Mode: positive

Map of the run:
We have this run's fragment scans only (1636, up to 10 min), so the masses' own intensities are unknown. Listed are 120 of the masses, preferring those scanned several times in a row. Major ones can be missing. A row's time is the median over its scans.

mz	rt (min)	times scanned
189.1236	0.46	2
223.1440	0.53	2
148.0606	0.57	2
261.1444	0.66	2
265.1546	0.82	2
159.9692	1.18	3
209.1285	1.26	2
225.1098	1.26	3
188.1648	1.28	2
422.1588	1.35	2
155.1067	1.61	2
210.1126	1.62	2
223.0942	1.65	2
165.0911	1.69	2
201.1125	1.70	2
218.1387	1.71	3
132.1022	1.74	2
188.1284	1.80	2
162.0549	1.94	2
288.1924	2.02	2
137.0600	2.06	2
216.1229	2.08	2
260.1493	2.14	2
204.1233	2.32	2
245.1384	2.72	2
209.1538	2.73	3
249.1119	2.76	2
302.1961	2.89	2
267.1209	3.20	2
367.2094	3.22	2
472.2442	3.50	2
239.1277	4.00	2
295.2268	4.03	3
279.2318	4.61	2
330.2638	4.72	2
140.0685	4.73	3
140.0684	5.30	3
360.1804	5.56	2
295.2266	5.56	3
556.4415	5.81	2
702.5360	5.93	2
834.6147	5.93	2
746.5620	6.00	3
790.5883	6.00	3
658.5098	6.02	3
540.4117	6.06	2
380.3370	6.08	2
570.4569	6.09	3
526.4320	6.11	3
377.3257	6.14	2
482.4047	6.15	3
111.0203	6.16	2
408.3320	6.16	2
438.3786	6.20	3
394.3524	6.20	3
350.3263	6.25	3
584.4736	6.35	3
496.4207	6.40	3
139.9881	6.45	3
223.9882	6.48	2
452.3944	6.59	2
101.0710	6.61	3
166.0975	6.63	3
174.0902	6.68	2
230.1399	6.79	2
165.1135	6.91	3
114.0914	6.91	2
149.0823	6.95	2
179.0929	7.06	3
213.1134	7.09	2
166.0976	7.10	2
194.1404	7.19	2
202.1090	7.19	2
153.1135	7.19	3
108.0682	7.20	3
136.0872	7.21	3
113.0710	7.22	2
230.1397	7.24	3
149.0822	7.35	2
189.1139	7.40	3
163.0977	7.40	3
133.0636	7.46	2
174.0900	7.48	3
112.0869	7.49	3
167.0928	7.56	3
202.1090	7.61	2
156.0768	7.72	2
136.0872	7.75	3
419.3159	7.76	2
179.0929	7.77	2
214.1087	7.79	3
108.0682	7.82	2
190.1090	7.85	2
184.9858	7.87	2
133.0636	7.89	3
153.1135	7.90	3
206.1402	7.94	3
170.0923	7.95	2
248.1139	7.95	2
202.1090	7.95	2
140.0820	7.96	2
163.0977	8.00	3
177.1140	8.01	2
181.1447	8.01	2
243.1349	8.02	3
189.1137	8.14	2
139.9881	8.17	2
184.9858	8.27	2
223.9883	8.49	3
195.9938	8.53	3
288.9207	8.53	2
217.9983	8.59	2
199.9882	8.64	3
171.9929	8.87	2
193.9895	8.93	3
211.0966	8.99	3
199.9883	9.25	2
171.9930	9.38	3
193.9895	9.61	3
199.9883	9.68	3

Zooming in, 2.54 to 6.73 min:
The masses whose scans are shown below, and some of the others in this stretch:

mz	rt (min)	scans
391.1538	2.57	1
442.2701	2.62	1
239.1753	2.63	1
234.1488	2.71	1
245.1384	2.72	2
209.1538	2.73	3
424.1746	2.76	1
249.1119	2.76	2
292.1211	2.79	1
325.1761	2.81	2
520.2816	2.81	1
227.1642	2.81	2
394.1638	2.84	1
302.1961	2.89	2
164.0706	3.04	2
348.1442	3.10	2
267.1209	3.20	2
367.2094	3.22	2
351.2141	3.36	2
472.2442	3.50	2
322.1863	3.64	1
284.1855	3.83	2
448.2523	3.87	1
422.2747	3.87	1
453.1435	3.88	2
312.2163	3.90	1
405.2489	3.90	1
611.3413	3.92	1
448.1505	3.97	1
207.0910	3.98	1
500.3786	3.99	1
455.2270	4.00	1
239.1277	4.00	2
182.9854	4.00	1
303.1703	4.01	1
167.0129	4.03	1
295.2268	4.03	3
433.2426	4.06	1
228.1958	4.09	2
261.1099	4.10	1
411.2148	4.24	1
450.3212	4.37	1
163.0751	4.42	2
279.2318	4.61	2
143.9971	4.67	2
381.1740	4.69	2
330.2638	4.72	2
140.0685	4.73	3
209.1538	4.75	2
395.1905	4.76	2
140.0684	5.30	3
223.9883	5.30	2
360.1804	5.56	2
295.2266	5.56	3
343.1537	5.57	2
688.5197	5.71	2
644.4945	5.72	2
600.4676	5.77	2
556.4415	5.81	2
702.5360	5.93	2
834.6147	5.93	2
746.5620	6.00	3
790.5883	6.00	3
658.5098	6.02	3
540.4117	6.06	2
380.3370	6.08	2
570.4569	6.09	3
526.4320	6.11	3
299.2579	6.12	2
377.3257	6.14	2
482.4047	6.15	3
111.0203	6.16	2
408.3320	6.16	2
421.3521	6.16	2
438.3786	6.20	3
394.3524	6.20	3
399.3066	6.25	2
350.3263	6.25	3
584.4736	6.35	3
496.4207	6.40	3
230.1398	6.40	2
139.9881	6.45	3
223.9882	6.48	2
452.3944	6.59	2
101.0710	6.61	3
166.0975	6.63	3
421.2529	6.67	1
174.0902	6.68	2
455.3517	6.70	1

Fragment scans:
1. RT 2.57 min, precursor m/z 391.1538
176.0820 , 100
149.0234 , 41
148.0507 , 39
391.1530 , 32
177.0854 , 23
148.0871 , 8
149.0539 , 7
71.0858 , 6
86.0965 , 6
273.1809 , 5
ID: Low-mass fragments fit 148.0871 C8H10N3+, 86.0965 C5H12N+, 71.0858 C5H11+. No confident formula. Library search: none.

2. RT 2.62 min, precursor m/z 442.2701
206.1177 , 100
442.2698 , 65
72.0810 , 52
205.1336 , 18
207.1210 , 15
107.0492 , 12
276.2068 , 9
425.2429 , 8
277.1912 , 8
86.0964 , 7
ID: C25H36N3O4+; most likely C25H35N3O4 as [M+H]+. No structure assigned. Class: Phenols.
Ranked candidates for C25H35N3O4 [M+H]+: 0.17 NCCCCN(CCCNC(=O)CCc1ccc(O)cc1)C(=O)CCc1ccc(O)cc1 (in silico); 0.03 O=C(CCc1ccc(O)cc1)NCCCCNCCCNC(=O)CCc1ccc(O)cc1 (in silico); 0.80 something else
Annotated peaks: 442.2698 = C25H36N3O4+ (precursor); 425.2429 = C25H33N2O4+ (loss of NH3); 277.1912 = C16H25N2O2+ (loss of C9H11NO2); 276.2068 = C16H26N3O+ (loss of C9H10O3); 206.1177 = C12H16NO2+; 205.1336 = C12H17N2O+; 107.0492 = C7H7O+; 86.0964 = C5H12N+; 72.0810 = C4H10N+

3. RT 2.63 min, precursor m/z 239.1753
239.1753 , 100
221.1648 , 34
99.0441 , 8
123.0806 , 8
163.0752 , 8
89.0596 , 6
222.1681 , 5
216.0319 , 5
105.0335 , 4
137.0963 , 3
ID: C13H23N2O2+; most likely C13H22N2O2 as [M+H]+. No structure assigned.
Annotated peaks: 239.1753 = C13H23N2O2+ (precursor); 221.1648 = C13H21N2O+ (loss of H2O); 137.0963 = C9H13O+ (loss of C4H10N2O); 123.0806 = C8H11O+ (loss of C5H12N2O); 105.0335 = C7H5O+; 99.0441 = C5H7O2+ (loss of C8H16N2)

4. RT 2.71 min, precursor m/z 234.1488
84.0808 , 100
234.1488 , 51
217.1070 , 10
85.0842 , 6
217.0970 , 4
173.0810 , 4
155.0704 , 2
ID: The ion is C14H20NO2+.
Annotated peaks: 234.1488 = C14H20NO2+ (precursor); 84.0808 = C5H10N+ (loss of C9H10O2)

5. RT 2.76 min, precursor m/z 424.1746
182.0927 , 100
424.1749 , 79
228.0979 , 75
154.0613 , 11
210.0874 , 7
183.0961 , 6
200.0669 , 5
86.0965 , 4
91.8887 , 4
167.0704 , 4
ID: Low-mass fragments fit 154.0613 C6H8N3O2+. Formula candidates: C16H30N3O8S+, score 0.13. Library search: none.

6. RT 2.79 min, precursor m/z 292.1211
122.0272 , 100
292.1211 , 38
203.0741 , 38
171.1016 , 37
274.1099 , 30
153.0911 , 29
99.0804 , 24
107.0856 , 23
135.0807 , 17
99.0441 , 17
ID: C12H22NO5S+; most likely C12H21NO5S as [M+H]+. No structure assigned. Class: Carboxylic acids and derivatives.
Annotated peaks: 292.1211 = C12H22NO5S+ (precursor); 203.0741 = C9H15O3S+ (loss of C3H7NO2); 171.1016 = C9H15O3+ (loss of C3H7NO2S); 153.0911 = C9H13O2+ (loss of C3H9NO3S); 135.0807 = C9H11O+; 122.0272 = C3H8NO2S+ (loss of C9H14O3); 107.0856 = C8H11+ (loss of C4H11NO5S); 99.0804 = C6H11O+ (loss of C6H11NO4S); 99.0441 = C5H7O2+ (loss of C7H15NO3S)

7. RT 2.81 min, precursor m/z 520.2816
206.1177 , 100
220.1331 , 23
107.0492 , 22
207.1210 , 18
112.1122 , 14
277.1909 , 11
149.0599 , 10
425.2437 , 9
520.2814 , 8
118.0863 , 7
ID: Low-mass fragments fit 118.0863 C5H12NO2+, 112.1122 C7H14N+, 107.0492 C7H7O+. No confident formula. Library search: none.

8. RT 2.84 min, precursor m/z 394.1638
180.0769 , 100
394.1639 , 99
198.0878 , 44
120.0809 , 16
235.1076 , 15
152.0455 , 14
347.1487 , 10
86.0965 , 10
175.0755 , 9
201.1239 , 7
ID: Low-mass fragments fit 152.0455 C6H6N3O2+, 120.0809 C8H10N+, 86.0965 C5H12N+. Commonly read as 120.0809 (phenylalanine immonium), though other structures fit. Formula candidates: C15H28N3O7S+, score 0.19. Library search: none.

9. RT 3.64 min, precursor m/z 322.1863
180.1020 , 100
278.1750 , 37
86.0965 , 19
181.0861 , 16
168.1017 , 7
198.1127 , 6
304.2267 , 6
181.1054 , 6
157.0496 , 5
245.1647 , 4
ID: Ion formula probably C14H28NO7+. A better scan would help confirm this. Much of the strong signal is not assigned to this ion.

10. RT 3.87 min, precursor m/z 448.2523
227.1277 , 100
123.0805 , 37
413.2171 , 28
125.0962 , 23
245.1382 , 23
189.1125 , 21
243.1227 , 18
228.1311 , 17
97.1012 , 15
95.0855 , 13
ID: Ion formula probably C21H38NO9+.
Annotated peaks: 413.2171 = C21H33O8+ (loss of H2O + NH3); 245.1382 = C12H21O5+; 243.1227 = C12H19O5+; 227.1277 = C12H19O4+; 189.1125 = C9H17O4+; 125.0962 = C8H13O+; 123.0805 = C8H11O+; 97.1012 = C7H13+; 95.0855 = C7H11+

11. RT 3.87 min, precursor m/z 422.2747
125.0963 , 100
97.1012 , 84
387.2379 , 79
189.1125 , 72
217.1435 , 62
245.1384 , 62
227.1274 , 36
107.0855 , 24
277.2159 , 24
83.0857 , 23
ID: Ion formula probably C20H40NO8+.
Annotated peaks: 387.2379 = C20H35O7+ (loss of H2O + NH3); 277.2159 = C18H29O2+; 245.1384 = C12H21O5+ (loss of C8H19NO3); 227.1274 = C12H19O4+; 217.1435 = C11H21O4+; 189.1125 = C9H17O4+; 125.0963 = C8H13O+; 107.0855 = C8H11+; 97.1012 = C7H13+; 83.0857 = C6H11+

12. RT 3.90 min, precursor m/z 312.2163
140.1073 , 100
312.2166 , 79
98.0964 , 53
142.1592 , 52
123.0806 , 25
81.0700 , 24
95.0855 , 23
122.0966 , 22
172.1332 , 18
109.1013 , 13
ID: Ion formula probably C17H30NO4+. A better scan would help confirm this.
Annotated peaks: 312.2166 = C17H30NO4+ (precursor); 172.1332 = C9H18NO2+ (loss of C8H12O2); 142.1592 = C9H20N+ (loss of C8H10O4); 140.1073 = C8H14NO+ (loss of C9H16O3); 123.0806 = C8H11O+ (loss of C9H19NO3); 122.0966 = C8H12N+ (loss of C9H18O4); 109.1013 = C8H13+; 98.0964 = C6H12N+; 95.0855 = C7H11+; 81.0700 = C6H9+

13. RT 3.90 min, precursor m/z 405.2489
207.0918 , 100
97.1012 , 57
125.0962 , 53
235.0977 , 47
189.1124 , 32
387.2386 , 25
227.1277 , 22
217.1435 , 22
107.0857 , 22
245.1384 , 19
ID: The ion is C20H37O8+.
Annotated peaks: 387.2386 = C20H35O7+ (loss of H2O); 245.1384 = C12H21O5+ (loss of C8H16O3); 227.1277 = C12H19O4+ (loss of C8H18O4); 217.1435 = C11H21O4+ (loss of C9H16O4); 189.1124 = C9H17O4+; 125.0962 = C8H13O+; 107.0857 = C8H11+; 97.1012 = C7H13+

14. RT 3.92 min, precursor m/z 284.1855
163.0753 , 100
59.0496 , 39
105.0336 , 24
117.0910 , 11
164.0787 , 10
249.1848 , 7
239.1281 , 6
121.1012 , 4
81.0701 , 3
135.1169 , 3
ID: Ion formula probably C15H26NO4+. Much of the strong signal is not assigned to this ion.

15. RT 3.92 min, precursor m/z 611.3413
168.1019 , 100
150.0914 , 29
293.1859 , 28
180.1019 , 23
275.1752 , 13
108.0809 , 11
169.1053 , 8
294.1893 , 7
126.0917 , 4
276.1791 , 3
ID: Ion formula probably C33H47N4O7+. Class: Tetrapyrroles and derivatives.
Annotated peaks: 293.1859 = C16H25N2O3+; 275.1752 = C16H23N2O2+; 180.1019 = C10H14NO2+; 168.1019 = C9H14NO2+; 150.0914 = C9H12NO+; 126.0917 = C7H12NO+; 108.0809 = C7H10N+

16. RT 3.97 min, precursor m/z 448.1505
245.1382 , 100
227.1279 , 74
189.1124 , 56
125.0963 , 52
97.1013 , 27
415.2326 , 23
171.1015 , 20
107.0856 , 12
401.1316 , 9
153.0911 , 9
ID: Low-mass fragments fit 171.1015 C9H15O3+, 125.0963 C8H13O+, 107.0856 C8H11+, 97.1013 C7H13+. No confident formula. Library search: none.

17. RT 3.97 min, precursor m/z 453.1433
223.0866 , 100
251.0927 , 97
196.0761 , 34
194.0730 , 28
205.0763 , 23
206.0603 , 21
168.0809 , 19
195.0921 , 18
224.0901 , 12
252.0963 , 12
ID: C22H22ClN6O3+; most likely C22H21ClN6O3 as [M+H]+. No structure assigned.
Ranked candidates for C22H21ClN6O3 [M+H]+: 0.09 CCCCc1nc(Cl)c(C(=O)O)n1Cc1ccc(-c2ccccc2-c2nn[nH]n2)c(O)c1 (in silico); 0.08 CCCCc1nc(Cl)c(C(=O)O)n1Cc1ccc(-c2ccc(O)cc2-c2nn[nH]n2)cc1; 0.04 CCCCc1nc(Cl)c(C(=O)O)n1Cc1ccc(-c2cc(O)ccc2-c2nn[nH]n2)cc1 (in silico); 0.79 something else
Annotated peaks: 251.0927 = C14H11N4O+; 223.0866 = C14H11N2O+; 206.0603 = C14H8NO+; 205.0763 = C14H9N2+; 196.0761 = C13H10NO+; 195.0921 = C13H11N2+; 194.0730 = C11H13ClN+; 168.0809 = C12H10N+

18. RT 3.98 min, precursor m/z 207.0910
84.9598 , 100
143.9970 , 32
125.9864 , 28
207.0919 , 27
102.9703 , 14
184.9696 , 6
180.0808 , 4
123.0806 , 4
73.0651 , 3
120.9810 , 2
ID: Ion formula probably C14H11N2+. Possibly formed in the source. Much of the strong signal is not assigned to this ion.

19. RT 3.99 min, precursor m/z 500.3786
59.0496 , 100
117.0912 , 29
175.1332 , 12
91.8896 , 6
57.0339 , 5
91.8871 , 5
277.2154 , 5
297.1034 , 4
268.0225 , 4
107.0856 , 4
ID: Tentatively PPG (8), CC(O)COC(C)COC(C)COC(C)COC(C)COC(C)COC(C)COC(C)CO (C24H50O9, [M+NH4]+).
Ranked candidates for C24H50O9 [M+NH4]+: 0.69 PPG (8), CC(O)COC(C)COC(C)COC(C)COC(C)COC(C)COC(C)COC(C)CO; 0.06 CC(O)COC(C)COC(C)COC(C)COCC(C)OCC(C)OCC(C)OCC(C)O; 0.25 something else
Annotated peaks: 175.1332 = C9H19O3+; 117.0912 = C6H13O2+; 107.0856 = C8H11+; 59.0496 = C3H7O+; 57.0339 = C3H5O+

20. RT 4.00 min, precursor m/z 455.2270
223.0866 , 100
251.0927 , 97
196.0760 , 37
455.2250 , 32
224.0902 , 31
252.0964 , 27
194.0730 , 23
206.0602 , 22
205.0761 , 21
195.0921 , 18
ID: Ion formula probably C21H36NaO9+. A better scan would help confirm this. Much of the strong signal is not assigned to this ion.

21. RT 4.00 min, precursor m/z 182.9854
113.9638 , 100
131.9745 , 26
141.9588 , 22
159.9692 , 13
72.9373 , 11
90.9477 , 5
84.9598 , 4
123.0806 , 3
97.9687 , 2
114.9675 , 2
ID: Reads as inorganic or metal-containing ion.

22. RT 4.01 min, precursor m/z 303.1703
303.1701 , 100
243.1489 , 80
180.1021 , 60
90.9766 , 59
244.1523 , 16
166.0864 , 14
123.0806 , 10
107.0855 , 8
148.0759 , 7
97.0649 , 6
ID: C17H23N2O3+; most likely C17H22N2O3 as [M+H]+. No structure assigned.
Ranked candidates for C17H22N2O3 [M+H]+: 0.29 CCC1=C(C)C(=O)NC1=Cc1[nH]c(C)c(CCC(=O)O)c1C; 0.71 something else
Annotated peaks: 303.1701 = C17H23N2O3+ (precursor); 243.1489 = C15H19N2O+ (loss of C2H4O2); 180.1021 = C10H14NO2+ (loss of C7H9NO); 166.0864 = C9H12NO2+ (loss of C8H11NO); 148.0759 = C9H10NO+ (loss of C8H13NO2); 123.0806 = C8H11O+ (loss of C9H12N2O2); 107.0855 = C8H11+ (loss of C9H12N2O3); 97.0649 = C6H9O+

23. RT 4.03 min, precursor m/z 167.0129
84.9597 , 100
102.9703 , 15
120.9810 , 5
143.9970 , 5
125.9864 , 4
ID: Reads as inorganic or metal-containing ion.

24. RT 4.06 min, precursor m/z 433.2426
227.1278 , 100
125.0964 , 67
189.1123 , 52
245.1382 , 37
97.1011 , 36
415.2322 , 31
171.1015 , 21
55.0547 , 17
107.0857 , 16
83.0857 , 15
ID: Likely magnesium adduct ion: MgC18H39N3O5S+.

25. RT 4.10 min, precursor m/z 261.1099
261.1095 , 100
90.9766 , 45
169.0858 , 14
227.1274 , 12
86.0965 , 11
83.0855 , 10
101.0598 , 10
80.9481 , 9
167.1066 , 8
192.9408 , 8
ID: Low-mass fragments fit 101.0598 C5H9O2+, 86.0965 C5H12N+, 83.0855 C6H11+. Commonly read as 86.0965 (leucine or isoleucine immonium), though other structures fit. No confident formula. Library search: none.

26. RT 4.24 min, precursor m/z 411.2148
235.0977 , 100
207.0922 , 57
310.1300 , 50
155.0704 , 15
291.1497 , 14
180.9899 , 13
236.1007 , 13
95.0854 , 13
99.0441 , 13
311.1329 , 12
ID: Ion formula probably C21H27N6O3+.
Annotated peaks: 310.1300 = C16H16N5O2+ (loss of C5H11NO); 291.1497 = C19H19N2O+ (loss of C2H8N4O2); 235.0977 = C14H11N4+ (loss of C7H16N2O3); 207.0922 = C14H11N2+; 155.0704 = C8H11O3+; 99.0441 = C5H7O2+; 95.0854 = C7H11+

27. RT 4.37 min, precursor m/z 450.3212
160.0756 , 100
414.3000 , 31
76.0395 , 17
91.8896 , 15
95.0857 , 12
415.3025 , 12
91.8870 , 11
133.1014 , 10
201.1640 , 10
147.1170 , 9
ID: Tentatively glycodeoxycholic acid, CC(CCC(=O)NCC(=O)O)C1CCC2C3CCC4CC(O)CCC4(C)C3CC(O)C12C or a related isomer (C26H43NO5, [M+H]+). Class: Steroids and steroid derivatives.
Ranked candidates for C26H43NO5 [M+H]+: 0.39 glycodeoxycholic acid, CC(CCC(=O)NCC(=O)O)C1CCC2C3CCC4CC(O)CCC4(C)C3CC(O)C12C; 0.61 something else
Annotated peaks: 414.3000 = C26H40NO3+ (loss of 2 H2O); 201.1640 = C15H21+; 160.0756 = C10H10NO+; 147.1170 = C11H15+; 133.1014 = C10H13+; 95.0857 = C7H11+; 76.0395 = C2H6NO2+

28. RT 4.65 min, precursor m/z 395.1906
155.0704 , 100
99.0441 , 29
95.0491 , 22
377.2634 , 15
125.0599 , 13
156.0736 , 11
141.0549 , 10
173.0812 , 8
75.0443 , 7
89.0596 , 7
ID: C17H31O10+; most likely C17H30O10 as [M+H]+. No structure assigned.
Ranked candidates for C17H30O10 [M+H]+: 0.10 COCC1OC(OC2C3COC(O3)C(OC)C2OC)C(OC)C(OC)C1O (in silico); 0.03 COCC1OC(OC2C3COC(O3)C(O)C2OC)C(OC)C(OC)C1OC (in silico); 0.03 COCC1OC(OC2C=C(OC)C(O)OC2CO)C(OC)C(OC)C1OC; 0.03 COCC1OC(OC2C3COC(O3)C(OC)C2OC)C(O)C(OC)C1OC (in silico); 0.81 something else
Annotated peaks: 173.0812 = C8H13O4+; 155.0704 = C8H11O3+; 141.0549 = C7H9O3+; 125.0599 = C7H9O2+; 99.0441 = C5H7O2+; 95.0491 = C6H7O+; 89.0596 = C4H9O2+; 75.0443 = C3H7O2+

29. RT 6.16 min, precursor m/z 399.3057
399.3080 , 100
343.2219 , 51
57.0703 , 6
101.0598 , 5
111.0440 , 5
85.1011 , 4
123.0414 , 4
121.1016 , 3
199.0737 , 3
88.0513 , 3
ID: Low-mass fragments fit 121.1016 C9H13+, 111.0440 C6H7O2+, 101.0598 C5H9O2+, 85.1011 C6H13+, 57.0703 C4H9+. No confident formula. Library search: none.

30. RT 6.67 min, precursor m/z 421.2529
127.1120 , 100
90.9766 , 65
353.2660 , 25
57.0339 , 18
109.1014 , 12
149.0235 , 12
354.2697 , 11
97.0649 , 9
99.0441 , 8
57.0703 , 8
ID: Low-mass fragments fit 127.1120 C8H15O+, 109.1014 C8H13+, 99.0441 C5H7O2+, 97.0649 C6H9O+, 57.0703 C4H9+, 57.0339 C3H5O+. No confident formula. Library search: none.

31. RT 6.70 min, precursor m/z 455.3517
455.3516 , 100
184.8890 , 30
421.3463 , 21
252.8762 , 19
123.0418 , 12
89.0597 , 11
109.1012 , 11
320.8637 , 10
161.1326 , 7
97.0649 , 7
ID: Ion formula probably C30H47O3+.

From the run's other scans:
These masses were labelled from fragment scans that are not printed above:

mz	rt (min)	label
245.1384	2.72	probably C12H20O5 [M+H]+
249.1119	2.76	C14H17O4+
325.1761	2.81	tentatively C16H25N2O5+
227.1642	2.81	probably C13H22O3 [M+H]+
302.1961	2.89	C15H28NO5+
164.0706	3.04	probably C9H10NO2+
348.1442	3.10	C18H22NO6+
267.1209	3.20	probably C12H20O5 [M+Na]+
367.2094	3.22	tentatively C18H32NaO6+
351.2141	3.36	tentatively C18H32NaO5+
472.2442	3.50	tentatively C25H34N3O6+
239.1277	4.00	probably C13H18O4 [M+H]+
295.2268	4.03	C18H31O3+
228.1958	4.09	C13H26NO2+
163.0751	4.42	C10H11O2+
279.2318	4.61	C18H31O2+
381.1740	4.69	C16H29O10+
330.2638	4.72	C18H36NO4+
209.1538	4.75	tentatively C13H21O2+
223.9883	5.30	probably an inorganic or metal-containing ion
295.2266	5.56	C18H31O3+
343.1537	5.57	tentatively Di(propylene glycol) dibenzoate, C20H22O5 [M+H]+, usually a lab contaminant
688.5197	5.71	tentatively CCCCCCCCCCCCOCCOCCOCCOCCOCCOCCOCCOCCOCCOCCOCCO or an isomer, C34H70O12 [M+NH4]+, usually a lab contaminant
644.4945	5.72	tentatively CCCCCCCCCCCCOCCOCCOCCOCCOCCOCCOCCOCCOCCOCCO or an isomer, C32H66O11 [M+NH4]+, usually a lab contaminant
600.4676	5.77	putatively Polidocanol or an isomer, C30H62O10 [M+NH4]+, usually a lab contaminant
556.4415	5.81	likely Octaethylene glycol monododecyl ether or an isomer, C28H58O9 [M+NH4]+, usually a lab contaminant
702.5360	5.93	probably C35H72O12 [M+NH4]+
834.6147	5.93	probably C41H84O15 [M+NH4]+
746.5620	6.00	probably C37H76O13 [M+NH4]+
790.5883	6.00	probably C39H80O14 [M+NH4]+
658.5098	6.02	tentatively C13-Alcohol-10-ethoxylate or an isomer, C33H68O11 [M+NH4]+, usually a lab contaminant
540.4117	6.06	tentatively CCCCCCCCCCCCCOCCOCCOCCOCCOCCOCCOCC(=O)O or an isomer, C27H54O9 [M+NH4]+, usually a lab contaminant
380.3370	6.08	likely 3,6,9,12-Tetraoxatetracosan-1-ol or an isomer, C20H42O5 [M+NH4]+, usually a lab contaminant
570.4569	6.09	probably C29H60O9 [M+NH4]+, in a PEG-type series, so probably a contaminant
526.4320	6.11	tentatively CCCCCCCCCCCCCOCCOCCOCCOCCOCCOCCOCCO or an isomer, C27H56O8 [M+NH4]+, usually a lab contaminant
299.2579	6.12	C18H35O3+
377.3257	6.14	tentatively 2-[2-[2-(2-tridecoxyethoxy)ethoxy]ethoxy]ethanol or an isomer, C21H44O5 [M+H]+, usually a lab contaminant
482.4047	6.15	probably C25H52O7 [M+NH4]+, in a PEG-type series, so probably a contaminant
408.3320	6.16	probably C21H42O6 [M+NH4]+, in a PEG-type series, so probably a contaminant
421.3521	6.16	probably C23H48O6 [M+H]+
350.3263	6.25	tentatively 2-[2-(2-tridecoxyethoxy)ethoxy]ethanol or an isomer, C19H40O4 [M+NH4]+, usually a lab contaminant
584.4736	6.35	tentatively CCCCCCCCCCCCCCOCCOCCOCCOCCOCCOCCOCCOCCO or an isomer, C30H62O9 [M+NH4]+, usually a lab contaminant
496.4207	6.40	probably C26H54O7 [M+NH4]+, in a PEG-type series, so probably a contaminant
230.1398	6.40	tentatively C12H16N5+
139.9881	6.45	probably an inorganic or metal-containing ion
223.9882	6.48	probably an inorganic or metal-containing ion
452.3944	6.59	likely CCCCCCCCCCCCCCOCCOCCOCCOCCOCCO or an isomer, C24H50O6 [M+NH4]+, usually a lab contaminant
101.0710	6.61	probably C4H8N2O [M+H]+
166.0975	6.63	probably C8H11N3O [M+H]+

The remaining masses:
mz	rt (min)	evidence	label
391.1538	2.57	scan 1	not assigned
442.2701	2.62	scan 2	probably C25H35N3O4 [M+H]+
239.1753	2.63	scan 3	probably C13H22N2O2 [M+H]+
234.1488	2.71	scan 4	C14H20NO2+
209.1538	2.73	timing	probably [M+H-H2O]+ of the molecule that gives 227.1642 (C13H22O3)
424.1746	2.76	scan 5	not assigned
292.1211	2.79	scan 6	probably C12H21NO5S [M+H]+
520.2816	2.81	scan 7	not assigned
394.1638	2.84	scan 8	not assigned
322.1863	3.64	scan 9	tentatively C14H28NO7+ (the spectrum may be mixed)
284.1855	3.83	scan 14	tentatively C15H26NO4+ (the spectrum may be mixed)
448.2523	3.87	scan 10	tentatively C21H38NO9+
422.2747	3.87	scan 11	tentatively C20H40NO8+
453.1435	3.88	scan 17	probably C22H21ClN6O3 [M+H]+
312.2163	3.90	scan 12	tentatively C17H30NO4+
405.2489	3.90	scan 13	C20H37O8+
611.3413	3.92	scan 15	tentatively C33H47N4O7+
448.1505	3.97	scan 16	not assigned
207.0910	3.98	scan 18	tentatively C14H11N2+ (the spectrum may be mixed)
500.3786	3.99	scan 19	tentatively PPG (8), C24H50O9 [M+NH4]+, usually a lab contaminant
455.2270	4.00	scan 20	tentatively C21H36NaO9+ (the spectrum may be mixed)
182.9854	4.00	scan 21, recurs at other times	probably an inorganic or metal-containing ion (perhaps background, or a peak's tail)
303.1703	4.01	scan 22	probably C17H22N2O3 [M+H]+
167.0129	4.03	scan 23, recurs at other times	probably an inorganic or metal-containing ion (perhaps background, or a peak's tail)
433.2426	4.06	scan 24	probably a magnesium adduct ion
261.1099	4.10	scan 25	not assigned
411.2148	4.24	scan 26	tentatively C21H27N6O3+
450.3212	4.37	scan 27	tentatively glycodeoxycholic acid or an isomer, C26H43NO5 [M+H]+
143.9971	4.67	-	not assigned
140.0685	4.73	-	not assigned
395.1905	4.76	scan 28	probably C17H30O10 [M+H]+
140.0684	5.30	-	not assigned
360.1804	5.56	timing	probably [M+NH4]+ of the molecule that gives 343.1537 (tentatively Di(propylene glycol) dibenzoate), usually a lab contaminant
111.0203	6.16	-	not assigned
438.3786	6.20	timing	probably [M+NH4]+ of the molecule that gives 421.3521 (C23H48O6)
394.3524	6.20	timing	probably [M+NH4]+ of the molecule that gives 377.3257 (C21H44O5), usually a lab contaminant
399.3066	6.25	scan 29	not assigned
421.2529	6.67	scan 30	not assigned
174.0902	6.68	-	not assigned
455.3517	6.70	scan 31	tentatively C30H47O3+

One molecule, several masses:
- At 2.81 min, 2 masses probably come from one molecule, C13H22O3: 227.1642 [M+H]+ and 209.1538 [M+H-H2O]+.
- At 5.57 min, 2 masses probably come from one molecule, tentatively Di(propylene glycol) dibenzoate (C20H22O5), usually a lab contaminant: 343.1537 [M+H]+ and 360.1804 [M+NH4]+.
- At 6.14 min, 2 masses probably come from one molecule, tentatively 2-[2-[2-(2-tridecoxyethoxy)ethoxy]ethoxy]ethanol or an isomer (C21H44O5), usually a lab contaminant: 377.3257 [M+H]+ and 394.3524 [M+NH4]+.
- At 6.16 min, 2 masses probably come from one molecule, C23H48O6: 421.3521 [M+H]+ and 438.3786 [M+NH4]+.